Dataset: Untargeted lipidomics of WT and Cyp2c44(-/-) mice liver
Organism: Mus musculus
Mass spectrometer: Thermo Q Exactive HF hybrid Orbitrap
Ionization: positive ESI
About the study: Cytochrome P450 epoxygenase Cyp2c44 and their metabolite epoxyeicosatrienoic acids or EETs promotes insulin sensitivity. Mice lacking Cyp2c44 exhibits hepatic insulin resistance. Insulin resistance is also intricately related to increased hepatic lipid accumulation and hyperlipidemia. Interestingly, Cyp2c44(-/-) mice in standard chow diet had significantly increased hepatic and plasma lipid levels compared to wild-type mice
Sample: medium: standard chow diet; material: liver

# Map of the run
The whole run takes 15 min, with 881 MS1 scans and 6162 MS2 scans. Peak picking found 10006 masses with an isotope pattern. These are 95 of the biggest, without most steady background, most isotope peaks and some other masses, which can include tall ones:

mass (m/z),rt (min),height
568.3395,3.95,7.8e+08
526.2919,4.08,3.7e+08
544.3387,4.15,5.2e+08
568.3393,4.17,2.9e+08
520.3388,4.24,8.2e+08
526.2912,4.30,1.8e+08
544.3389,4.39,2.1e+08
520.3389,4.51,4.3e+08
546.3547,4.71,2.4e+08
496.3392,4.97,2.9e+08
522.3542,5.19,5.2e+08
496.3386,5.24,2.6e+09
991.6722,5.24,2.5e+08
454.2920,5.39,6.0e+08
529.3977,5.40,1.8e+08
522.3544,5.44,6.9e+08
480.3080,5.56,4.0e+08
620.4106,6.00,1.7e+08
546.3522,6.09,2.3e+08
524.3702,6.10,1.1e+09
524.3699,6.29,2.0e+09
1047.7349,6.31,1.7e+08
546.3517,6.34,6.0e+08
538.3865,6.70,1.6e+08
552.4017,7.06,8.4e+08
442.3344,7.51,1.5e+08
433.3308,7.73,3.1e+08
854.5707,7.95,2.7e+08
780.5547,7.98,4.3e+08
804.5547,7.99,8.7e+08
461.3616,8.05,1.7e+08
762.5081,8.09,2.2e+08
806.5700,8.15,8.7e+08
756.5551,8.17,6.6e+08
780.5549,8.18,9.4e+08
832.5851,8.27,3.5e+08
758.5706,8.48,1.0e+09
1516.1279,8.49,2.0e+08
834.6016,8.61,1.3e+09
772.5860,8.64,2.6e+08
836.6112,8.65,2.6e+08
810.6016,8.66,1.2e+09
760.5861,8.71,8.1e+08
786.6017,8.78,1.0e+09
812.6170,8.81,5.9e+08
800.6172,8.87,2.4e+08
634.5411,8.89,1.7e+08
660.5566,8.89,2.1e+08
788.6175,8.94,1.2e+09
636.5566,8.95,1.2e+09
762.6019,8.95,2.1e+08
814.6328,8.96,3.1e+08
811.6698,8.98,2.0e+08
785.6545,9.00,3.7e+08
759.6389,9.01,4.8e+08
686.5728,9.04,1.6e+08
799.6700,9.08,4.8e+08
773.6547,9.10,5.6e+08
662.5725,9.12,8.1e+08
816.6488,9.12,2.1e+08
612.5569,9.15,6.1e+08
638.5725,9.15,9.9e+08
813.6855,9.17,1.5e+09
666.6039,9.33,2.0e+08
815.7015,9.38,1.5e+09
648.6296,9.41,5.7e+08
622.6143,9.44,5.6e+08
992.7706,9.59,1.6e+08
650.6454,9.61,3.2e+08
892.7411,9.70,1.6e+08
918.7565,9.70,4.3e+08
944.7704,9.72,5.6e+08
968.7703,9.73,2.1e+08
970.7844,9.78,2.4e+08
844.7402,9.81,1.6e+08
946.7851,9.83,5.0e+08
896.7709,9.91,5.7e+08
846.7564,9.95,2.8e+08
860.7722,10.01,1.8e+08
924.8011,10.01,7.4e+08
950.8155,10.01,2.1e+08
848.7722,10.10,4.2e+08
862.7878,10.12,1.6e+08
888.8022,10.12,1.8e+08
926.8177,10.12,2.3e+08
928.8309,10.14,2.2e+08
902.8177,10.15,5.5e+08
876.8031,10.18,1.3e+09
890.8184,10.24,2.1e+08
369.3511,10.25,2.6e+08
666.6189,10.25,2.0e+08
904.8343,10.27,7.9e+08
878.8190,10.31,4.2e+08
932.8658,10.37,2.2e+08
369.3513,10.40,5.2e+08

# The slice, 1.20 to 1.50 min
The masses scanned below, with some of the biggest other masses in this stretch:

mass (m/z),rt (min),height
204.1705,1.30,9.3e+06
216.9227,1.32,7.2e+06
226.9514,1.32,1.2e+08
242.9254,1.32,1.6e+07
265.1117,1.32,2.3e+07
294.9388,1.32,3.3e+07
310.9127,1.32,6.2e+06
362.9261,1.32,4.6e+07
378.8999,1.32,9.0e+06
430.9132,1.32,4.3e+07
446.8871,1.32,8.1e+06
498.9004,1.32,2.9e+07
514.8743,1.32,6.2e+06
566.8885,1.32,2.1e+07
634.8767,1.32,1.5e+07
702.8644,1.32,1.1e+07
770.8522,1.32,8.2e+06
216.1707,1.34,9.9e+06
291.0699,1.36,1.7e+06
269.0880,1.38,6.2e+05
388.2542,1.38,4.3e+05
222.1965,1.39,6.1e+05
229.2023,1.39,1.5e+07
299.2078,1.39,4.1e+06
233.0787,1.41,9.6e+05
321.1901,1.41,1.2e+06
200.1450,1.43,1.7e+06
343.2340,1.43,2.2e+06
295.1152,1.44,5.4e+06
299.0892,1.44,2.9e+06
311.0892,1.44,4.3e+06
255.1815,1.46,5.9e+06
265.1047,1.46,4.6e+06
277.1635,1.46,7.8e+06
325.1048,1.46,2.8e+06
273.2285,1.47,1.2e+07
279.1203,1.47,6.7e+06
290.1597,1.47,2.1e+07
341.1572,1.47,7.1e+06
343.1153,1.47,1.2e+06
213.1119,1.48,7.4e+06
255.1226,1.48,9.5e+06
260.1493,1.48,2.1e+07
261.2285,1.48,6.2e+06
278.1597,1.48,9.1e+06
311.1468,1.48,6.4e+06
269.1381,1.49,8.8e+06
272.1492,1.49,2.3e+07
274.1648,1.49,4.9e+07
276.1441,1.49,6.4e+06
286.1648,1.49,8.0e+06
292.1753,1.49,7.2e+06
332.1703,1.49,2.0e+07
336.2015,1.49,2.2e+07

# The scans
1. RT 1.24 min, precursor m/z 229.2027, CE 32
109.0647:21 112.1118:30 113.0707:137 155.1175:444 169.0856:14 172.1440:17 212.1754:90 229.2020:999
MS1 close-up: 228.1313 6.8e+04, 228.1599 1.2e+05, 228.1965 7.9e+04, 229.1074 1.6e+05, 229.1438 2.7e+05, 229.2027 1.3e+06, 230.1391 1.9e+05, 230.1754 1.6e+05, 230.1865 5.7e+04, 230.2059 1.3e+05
C11H25N4O+; most likely C11H24N4O as [M+H]+. No structure assigned. (p = 0.92).
Peak formulas, by exact mass:
109.0647 = C7H9O+
112.1118 = C7H14N+
113.0707 = C5H9N2O+
155.1175 = C8H15N2O+ (C3H10N2 lost)
212.1754 = C11H22N3O+ (NH3 lost)
229.2020 = C11H25N4O+ (precursor)
Chance of each structure for C11H24N4O [M+H]+:
NCCCNCCCCN1CCCNC1=O (in silico) (0.15)
N-(3-aminopropyl)-N'-(3-isocyanatopropyl)butane-1,4-diamine, NCCCNCCCCNCCCN=C=O (0.03)
not listed (0.82)

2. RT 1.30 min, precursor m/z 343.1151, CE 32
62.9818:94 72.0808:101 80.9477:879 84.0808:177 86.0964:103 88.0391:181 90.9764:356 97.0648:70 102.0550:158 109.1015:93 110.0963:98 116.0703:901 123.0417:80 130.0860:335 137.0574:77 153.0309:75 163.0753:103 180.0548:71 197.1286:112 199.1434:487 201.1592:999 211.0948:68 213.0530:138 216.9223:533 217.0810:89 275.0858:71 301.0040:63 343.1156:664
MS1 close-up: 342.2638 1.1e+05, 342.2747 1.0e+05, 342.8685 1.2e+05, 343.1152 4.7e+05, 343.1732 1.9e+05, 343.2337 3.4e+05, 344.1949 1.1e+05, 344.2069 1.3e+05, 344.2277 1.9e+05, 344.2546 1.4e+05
Fragments with one fitting formula: 116.0703 C5H10NO2+, 110.0963 C7H12N+, 109.1015 C8H13+, 102.0550 C4H8NO2+, 88.0391 C3H6NO2+, 86.0964 C5H12N+, 84.0808 C5H10N+, 72.0808 C4H10N+. Possible markers: 84.0808 (lysine or pipecolate immonium). The spectrum may be mixed.

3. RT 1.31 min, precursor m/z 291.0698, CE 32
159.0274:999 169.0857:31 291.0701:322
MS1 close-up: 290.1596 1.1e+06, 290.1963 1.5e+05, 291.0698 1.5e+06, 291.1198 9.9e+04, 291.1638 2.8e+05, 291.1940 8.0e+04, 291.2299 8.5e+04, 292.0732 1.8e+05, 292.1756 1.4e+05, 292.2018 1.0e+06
[M+Na]+ of C10H12N4O5, probably Inosine, O=c1nc[nH]c2c1ncn2C1OC(CO)C(O)C1O. (p = 0.74). Class: Purine nucleosides.
Peak formulas, by exact mass:
159.0274 = C5H4N4NaO+
291.0701 = C10H12N4NaO5+ (precursor)
Chance of each structure for C10H12N4O5 [M+Na]+:
Inosine, O=c1nc[nH]c2c1ncn2C1OC(CO)C(O)C1O (0.74)
Allopurinol riboside, OCC1OC(n2ncc3c(O)ncnc32)C(O)C1O (0.06)
not listed (0.20)

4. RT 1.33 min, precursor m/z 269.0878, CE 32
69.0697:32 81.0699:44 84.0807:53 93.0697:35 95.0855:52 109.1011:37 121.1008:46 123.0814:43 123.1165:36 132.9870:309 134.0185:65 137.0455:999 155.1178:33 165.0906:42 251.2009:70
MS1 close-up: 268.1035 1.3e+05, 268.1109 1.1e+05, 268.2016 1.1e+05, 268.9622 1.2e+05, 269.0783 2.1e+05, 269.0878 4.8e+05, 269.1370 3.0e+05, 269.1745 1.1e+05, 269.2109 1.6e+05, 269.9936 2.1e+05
Appears at about the same time as scan 3, and together they fit one molecule, C10H12N4O5, as [M+Na]+ there and [M+H]+ here. The ion is then C10H13N4O5+.
Peak formulas, by exact mass:
81.0699 = C6H9+
84.0807 = C5H10N+
95.0855 = C7H11+
132.9870 = C2HN2O5+
137.0455 = C5H5N4O+
Chance of each structure for C10H12N4O5 [M+H]+:
Inosine, O=c1nc[nH]c2c1ncn2C1OC(CO)C(O)C1O (0.26)
Allopurinol riboside, OCC1OC(n2ncc3c(O)ncnc32)C(O)C1O (0.11)
not listed (0.63)

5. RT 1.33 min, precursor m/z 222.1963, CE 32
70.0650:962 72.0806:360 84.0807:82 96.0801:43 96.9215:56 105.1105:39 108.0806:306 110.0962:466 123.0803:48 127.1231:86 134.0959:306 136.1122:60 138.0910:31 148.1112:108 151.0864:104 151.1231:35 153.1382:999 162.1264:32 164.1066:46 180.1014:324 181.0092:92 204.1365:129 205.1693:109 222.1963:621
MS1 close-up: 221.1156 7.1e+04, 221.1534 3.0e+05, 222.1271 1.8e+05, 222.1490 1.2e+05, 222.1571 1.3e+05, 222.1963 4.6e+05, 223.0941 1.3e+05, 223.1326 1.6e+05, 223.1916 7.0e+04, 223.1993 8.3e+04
Ion formula C13H24N3+; adduct and structure open. (p = 0.98).
Peak formulas, by exact mass:
70.0650 = C4H8N+
72.0806 = C4H10N+
84.0807 = C5H10N+
96.0801 = C6H10N+
108.0806 = C7H10N+
110.0962 = C7H12N+
127.1231 = C7H15N2+ (C6H9N lost)
134.0959 = C9H12N+ (C4H12N2 lost)
136.1122 = C9H14N+ (C4H10N2 lost)
148.1112 = C10H14N+ (C3H10N2 lost)
153.1382 = C9H17N2+ (C4H7N lost)
205.1693 = C13H21N2+ (NH3 lost)
222.1963 = C13H24N3+ (precursor)

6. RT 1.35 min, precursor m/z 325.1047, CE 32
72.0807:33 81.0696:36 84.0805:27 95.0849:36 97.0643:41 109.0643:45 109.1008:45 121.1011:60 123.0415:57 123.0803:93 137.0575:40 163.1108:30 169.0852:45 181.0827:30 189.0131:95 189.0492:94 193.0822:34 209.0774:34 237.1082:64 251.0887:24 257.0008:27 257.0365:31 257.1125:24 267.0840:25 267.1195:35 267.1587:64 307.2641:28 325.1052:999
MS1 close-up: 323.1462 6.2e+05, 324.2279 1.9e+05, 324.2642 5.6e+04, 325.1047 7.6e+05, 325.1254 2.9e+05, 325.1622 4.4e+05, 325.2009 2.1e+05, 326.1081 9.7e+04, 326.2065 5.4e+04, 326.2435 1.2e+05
Fragments with one fitting formula: 109.1008 C8H13+, 95.0849 C7H11+, 84.0805 C5H10N+, 81.0696 C6H9+, 72.0807 C4H10N+. Possible markers: 84.0805 (lysine or pipecolate immonium). The spectrum may be mixed.

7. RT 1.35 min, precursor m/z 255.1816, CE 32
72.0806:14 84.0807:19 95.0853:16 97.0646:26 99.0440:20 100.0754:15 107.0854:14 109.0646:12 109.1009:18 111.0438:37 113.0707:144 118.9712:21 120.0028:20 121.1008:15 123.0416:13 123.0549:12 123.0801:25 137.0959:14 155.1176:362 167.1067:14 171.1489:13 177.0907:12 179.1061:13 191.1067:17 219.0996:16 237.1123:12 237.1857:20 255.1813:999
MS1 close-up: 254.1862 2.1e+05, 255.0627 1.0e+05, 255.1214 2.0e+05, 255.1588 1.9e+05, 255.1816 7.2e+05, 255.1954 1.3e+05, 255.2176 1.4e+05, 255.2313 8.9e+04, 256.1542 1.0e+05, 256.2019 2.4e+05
C12H23N4O2+; most likely C12H22N4O2 as [M+H]+. No structure assigned. (p = 0.75) The spectrum may be mixed.
Peak formulas, by exact mass:
84.0807 = C5H10N+
95.0853 = C7H11+
97.0646 = C6H9O+
99.0440 = C5H7O2+
100.0754 = C5H10NO+
109.1009 = C8H13+
111.0438 = C6H7O2+
113.0707 = C5H9N2O+
155.1176 = C8H15N2O+
255.1813 = C12H23N4O2+ (precursor)
Chance of each structure for C12H22N4O2 [M+H]+:
O=C1NCCCN1CCCCN1CCCNC1=O (in silico) (0.13)
not listed (0.87)

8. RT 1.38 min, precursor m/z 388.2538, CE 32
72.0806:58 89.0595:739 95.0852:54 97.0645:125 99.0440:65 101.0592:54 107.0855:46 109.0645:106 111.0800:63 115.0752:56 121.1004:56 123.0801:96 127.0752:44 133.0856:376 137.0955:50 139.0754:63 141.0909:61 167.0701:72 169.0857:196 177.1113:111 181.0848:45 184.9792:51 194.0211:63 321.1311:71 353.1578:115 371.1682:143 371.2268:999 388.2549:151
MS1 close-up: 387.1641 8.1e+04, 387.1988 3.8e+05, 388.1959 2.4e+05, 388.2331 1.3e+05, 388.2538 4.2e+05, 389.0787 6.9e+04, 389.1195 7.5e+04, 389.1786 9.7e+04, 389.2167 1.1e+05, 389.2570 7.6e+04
[M+NH4]+ of C16H34O9, probably Octaethylene glycol, OCCOCCOCCOCCOCCOCCOCCOCCO. (p = 0.85) The spectrum may be mixed.
Peak formulas, by exact mass:
89.0595 = C4H9O2+ (*CCOCCO)
95.0852 = C7H11+
97.0645 = C6H9O+
99.0440 = C5H7O2+
101.0592 = C5H9O2+
107.0855 = C8H11+
109.0645 = C7H9O+
111.0800 = C7H11O+
115.0752 = C6H11O2+
127.0752 = C7H11O2+
133.0856 = C6H13O3+ (*CCOCCOCCO)
137.0955 = C9H13O+
139.0754 = C8H11O2+
141.0909 = C8H13O2+
167.0701 = C9H11O3+
169.0857 = C9H13O3+
177.1113 = C8H17O4+ (*CCOCCOCCOCCO)
181.0848 = C10H13O3+
371.2268 = C16H35O9+ (NH3 lost)
388.2549 = C16H38NO9+ (precursor)
Chance of each structure for C16H34O9 [M+NH4]+:
Octaethylene glycol, OCCOCCOCCOCCOCCOCCOCCOCCO (0.85)
not listed (0.15)

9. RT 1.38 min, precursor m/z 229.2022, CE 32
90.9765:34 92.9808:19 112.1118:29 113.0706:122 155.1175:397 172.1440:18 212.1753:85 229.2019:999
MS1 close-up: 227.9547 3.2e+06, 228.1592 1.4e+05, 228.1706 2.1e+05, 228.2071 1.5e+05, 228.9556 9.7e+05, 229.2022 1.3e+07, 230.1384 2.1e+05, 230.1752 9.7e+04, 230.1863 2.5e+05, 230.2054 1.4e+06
C11H25N4O+; most likely C11H24N4O as [M+H]+. No structure assigned. (p = 0.92).
Peak formulas, by exact mass:
112.1118 = C7H14N+
113.0706 = C5H9N2O+
155.1175 = C8H15N2O+ (C3H10N2 lost)
172.1440 = C8H18N3O+ (C3H7N lost)
212.1753 = C11H22N3O+ (NH3 lost)
229.2019 = C11H25N4O+ (precursor)
Chance of each structure for C11H24N4O [M+H]+:
NCCCNCCCCN1CCCNC1=O (in silico) (0.15)
N-(3-aminopropyl)-N'-(3-isocyanatopropyl)butane-1,4-diamine, NCCCNCCCCNCCCN=C=O (0.03)
not listed (0.82)

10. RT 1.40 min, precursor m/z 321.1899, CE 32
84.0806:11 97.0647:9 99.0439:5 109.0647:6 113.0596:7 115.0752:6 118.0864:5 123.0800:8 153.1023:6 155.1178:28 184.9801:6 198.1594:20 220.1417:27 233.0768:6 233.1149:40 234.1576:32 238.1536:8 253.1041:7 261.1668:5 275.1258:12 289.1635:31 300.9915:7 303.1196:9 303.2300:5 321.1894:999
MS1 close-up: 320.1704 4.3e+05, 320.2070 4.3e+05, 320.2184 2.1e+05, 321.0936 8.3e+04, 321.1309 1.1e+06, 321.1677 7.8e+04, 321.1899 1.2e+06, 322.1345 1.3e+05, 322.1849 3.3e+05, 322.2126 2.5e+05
Tentative composition C14H26N4NaO3+. (p = 0.53) The spectrum may be mixed.
Peak formulas, by exact mass:
84.0806 = C5H10N+
97.0647 = C6H9O+
99.0439 = C5H7O2+
109.0647 = C7H9O+
113.0596 = C6H9O2+
115.0752 = C6H11O2+
118.0864 = C5H12NO2+
153.1023 = C8H13N2O+
155.1178 = C8H15N2O+
198.1594 = C10H20N3O+
220.1417 = C10H19N3NaO+
233.1149 = C12H18NaO3+ (C2H8N4 lost)
234.1576 = C11H21N3NaO+ (C3H5NO2 lost)
261.1668 = C12H22N4NaO+ (C2H4O2 lost)
289.1635 = C13H22N4NaO2+ (CH4O lost)
321.1894 = C14H26N4NaO3+ (precursor)

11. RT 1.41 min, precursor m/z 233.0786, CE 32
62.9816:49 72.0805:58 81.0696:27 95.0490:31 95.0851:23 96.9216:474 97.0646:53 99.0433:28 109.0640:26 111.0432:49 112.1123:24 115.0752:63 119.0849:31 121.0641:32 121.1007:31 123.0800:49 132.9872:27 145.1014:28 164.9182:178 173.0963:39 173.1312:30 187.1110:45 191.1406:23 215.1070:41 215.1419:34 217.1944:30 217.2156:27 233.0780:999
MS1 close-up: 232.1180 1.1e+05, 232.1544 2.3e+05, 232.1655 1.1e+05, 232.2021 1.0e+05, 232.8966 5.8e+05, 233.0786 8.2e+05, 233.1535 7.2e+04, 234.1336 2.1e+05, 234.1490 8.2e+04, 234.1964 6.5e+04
Tentative composition C11H14NaO4+. The call may need more than this one scan.

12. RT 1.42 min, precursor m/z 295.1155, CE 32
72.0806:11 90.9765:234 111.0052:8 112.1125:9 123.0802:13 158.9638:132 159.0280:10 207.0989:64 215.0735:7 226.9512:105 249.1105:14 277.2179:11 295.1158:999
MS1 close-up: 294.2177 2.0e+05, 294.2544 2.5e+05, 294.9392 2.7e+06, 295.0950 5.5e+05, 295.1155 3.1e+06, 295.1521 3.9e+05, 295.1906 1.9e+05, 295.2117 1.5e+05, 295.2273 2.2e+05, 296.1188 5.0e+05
Tentative composition C13H20NaO6+. This scan alone may not settle the call. The spectrum may be mixed.

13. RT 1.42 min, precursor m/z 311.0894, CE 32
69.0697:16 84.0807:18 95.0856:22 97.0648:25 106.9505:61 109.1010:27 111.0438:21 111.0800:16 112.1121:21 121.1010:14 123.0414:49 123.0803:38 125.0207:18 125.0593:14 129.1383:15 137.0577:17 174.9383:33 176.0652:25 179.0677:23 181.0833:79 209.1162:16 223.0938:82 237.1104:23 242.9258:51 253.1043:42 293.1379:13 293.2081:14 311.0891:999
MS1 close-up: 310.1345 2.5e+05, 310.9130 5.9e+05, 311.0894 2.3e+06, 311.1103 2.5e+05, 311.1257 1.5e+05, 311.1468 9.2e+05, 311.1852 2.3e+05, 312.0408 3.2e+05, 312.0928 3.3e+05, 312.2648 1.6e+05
Comes out with scan 12, and together they fit one molecule, C13H20O6, as [M+Na]+ there and [M+K]+ here. From this scan alone: Fragments with one fitting formula: 129.1383 C7H17N2+, 112.1121 C7H14N+, 109.1010 C8H13+, 95.0856 C7H11+, 84.0807 C5H10N+, 69.0697 C5H9+. Possible markers: 84.0807 (lysine or pipecolate immonium). The spectrum may be mixed.

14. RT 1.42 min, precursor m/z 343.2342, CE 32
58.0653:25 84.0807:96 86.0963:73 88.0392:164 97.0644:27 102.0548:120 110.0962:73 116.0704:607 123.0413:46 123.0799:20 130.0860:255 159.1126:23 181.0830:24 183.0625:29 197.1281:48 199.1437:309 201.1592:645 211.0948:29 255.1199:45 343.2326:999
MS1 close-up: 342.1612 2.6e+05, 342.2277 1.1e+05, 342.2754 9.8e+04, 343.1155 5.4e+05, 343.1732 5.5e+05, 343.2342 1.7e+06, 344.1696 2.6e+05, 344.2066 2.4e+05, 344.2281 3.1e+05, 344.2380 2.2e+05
Fragments with one fitting formula: 116.0704 C5H10NO2+, 110.0962 C7H12N+, 102.0548 C4H8NO2+, 88.0392 C3H6NO2+, 86.0963 C5H12N+, 84.0807 C5H10N+. Ranked ion formulas (unconfirmed): C16H31N4O4+ 0.32.

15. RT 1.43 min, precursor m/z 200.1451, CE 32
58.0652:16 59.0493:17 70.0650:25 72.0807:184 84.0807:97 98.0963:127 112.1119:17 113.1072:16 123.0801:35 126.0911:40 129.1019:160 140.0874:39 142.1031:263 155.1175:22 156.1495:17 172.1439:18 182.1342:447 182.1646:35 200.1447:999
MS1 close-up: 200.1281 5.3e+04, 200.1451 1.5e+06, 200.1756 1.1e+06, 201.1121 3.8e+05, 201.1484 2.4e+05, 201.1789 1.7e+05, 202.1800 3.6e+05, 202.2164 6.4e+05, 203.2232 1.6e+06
Losses from the precursor: H2O to 182.1342. Fragments with one fitting formula: 98.0963 C6H12N+, 84.0807 C5H10N+, 72.0807 C4H10N+, 70.0650 C4H8N+. Possible markers: 84.0807 (lysine or pipecolate immonium).

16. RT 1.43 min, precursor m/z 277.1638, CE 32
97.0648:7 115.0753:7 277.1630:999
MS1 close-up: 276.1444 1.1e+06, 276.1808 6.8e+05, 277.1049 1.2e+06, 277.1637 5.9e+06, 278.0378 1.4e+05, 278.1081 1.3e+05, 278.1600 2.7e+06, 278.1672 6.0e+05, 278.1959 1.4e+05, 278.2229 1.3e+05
C12H22N4NaO2+; most likely C12H22N4O2 as [M+Na]+. No structure assigned. This ion alone may not settle the call. (p = 0.72).
Peak formulas, by exact mass:
97.0648 = C6H9O+
115.0753 = C6H11O2+
277.1630 = C12H22N4NaO2+ (precursor)

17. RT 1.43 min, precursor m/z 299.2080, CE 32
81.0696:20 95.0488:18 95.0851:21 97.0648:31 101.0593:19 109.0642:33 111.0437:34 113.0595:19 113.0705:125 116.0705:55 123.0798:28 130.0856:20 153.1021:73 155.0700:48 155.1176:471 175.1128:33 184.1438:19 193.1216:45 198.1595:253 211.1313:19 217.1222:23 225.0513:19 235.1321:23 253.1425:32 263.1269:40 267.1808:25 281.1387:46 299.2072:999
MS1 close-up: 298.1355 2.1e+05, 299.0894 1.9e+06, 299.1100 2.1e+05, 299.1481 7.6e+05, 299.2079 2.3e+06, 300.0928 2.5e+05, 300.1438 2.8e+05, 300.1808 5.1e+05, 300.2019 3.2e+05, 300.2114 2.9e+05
Fragments with one fitting formula: 116.0705 C5H10NO2+, 113.0705 C5H9N2O+. Ranked ion formulas (unconfirmed): C14H27N4O3+ 0.38. The spectrum may be mixed.

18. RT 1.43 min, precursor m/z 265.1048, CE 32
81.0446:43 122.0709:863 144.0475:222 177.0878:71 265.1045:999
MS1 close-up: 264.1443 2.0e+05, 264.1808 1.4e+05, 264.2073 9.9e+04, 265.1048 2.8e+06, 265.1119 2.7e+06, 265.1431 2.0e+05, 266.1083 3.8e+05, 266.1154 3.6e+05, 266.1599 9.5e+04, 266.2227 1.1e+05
Ion formula C12H18NaO5+; adduct and structure open. This ion alone may not settle the call. (p = 0.96).
Peak formulas, by exact mass:
177.0878 = C9H14NaO2+ (C3H4O3 lost)
265.1045 = C12H18NaO5+ (precursor)

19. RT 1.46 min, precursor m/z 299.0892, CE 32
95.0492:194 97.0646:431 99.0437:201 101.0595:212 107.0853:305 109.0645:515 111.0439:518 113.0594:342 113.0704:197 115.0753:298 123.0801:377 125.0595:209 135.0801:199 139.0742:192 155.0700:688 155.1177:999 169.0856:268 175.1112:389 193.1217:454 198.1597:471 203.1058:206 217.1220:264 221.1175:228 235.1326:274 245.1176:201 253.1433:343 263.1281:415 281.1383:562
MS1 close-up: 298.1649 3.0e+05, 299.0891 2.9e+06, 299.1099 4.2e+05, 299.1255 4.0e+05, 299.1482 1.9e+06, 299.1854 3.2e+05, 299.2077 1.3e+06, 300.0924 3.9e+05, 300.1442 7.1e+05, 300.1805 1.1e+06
Fragments with one fitting formula: 113.0704 C5H9N2O+, 107.0853 C8H11+. The spectrum may be mixed.

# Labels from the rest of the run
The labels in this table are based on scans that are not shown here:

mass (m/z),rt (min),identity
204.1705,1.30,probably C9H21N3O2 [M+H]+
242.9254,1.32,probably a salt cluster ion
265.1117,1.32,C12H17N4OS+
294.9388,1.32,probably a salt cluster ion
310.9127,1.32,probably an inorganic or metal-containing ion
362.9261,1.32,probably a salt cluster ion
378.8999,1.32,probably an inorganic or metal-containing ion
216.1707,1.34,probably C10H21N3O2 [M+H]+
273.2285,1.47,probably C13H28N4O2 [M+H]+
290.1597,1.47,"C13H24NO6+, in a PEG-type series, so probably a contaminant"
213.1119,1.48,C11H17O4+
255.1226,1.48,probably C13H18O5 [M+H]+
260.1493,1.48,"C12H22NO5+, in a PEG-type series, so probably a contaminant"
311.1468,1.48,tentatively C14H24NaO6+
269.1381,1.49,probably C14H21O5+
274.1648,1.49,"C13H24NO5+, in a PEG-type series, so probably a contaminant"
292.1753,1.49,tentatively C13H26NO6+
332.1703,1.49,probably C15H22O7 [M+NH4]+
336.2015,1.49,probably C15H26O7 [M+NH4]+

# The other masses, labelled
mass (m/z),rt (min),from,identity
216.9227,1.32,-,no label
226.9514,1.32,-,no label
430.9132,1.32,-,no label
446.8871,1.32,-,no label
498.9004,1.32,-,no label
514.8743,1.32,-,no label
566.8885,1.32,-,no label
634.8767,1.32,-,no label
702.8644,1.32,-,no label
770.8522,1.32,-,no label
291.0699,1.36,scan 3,"likely Inosine, C10H12N4O5 [M+Na]+"
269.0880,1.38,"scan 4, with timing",probably [M+H]+ of the molecule that gives 291.0699 (likely Inosine)
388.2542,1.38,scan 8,"likely Octaethylene glycol, C16H34O9 [M+NH4]+ (the spectrum may be mixed), usually a lab contaminant"
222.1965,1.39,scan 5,C13H24N3+
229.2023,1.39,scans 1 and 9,probably C11H24N4O [M+H]+
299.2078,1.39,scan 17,no label
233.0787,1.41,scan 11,tentatively C11H14NaO4+
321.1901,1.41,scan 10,tentatively C14H26N4NaO3+ (the spectrum may be mixed)
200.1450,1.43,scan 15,no label
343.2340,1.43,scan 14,no label
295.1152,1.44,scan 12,tentatively C13H20NaO6+ (the spectrum may be mixed)
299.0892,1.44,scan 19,no label
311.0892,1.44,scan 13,no label
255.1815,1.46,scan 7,probably C12H22N4O2 [M+H]+ (the spectrum may be mixed)
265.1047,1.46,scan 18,probably C12H18NaO5+
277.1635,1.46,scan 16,probably C12H22N4O2 [M+Na]+
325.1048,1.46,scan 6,no label
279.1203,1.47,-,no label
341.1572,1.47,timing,probably [M+Na]+ of the molecule that gives 336.2015 (C15H26O7)
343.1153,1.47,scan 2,no label
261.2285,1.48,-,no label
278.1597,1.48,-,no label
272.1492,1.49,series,"likely a PEG-type polymer or detergent, in a series with steps of C2H4O"
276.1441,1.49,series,"likely a PEG-type polymer or detergent, in a series with steps of C2H4O"
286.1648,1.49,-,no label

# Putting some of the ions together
- At 1.36 min, 2 masses probably come from one molecule, likely Inosine (C10H12N4O5): 291.0699 [M+Na]+ and 269.0880 [M+H]+.
- At 1.49 min, 2 masses probably come from one molecule, C15H26O7: 336.2015 [M+NH4]+ and 341.1572 [M+Na]+.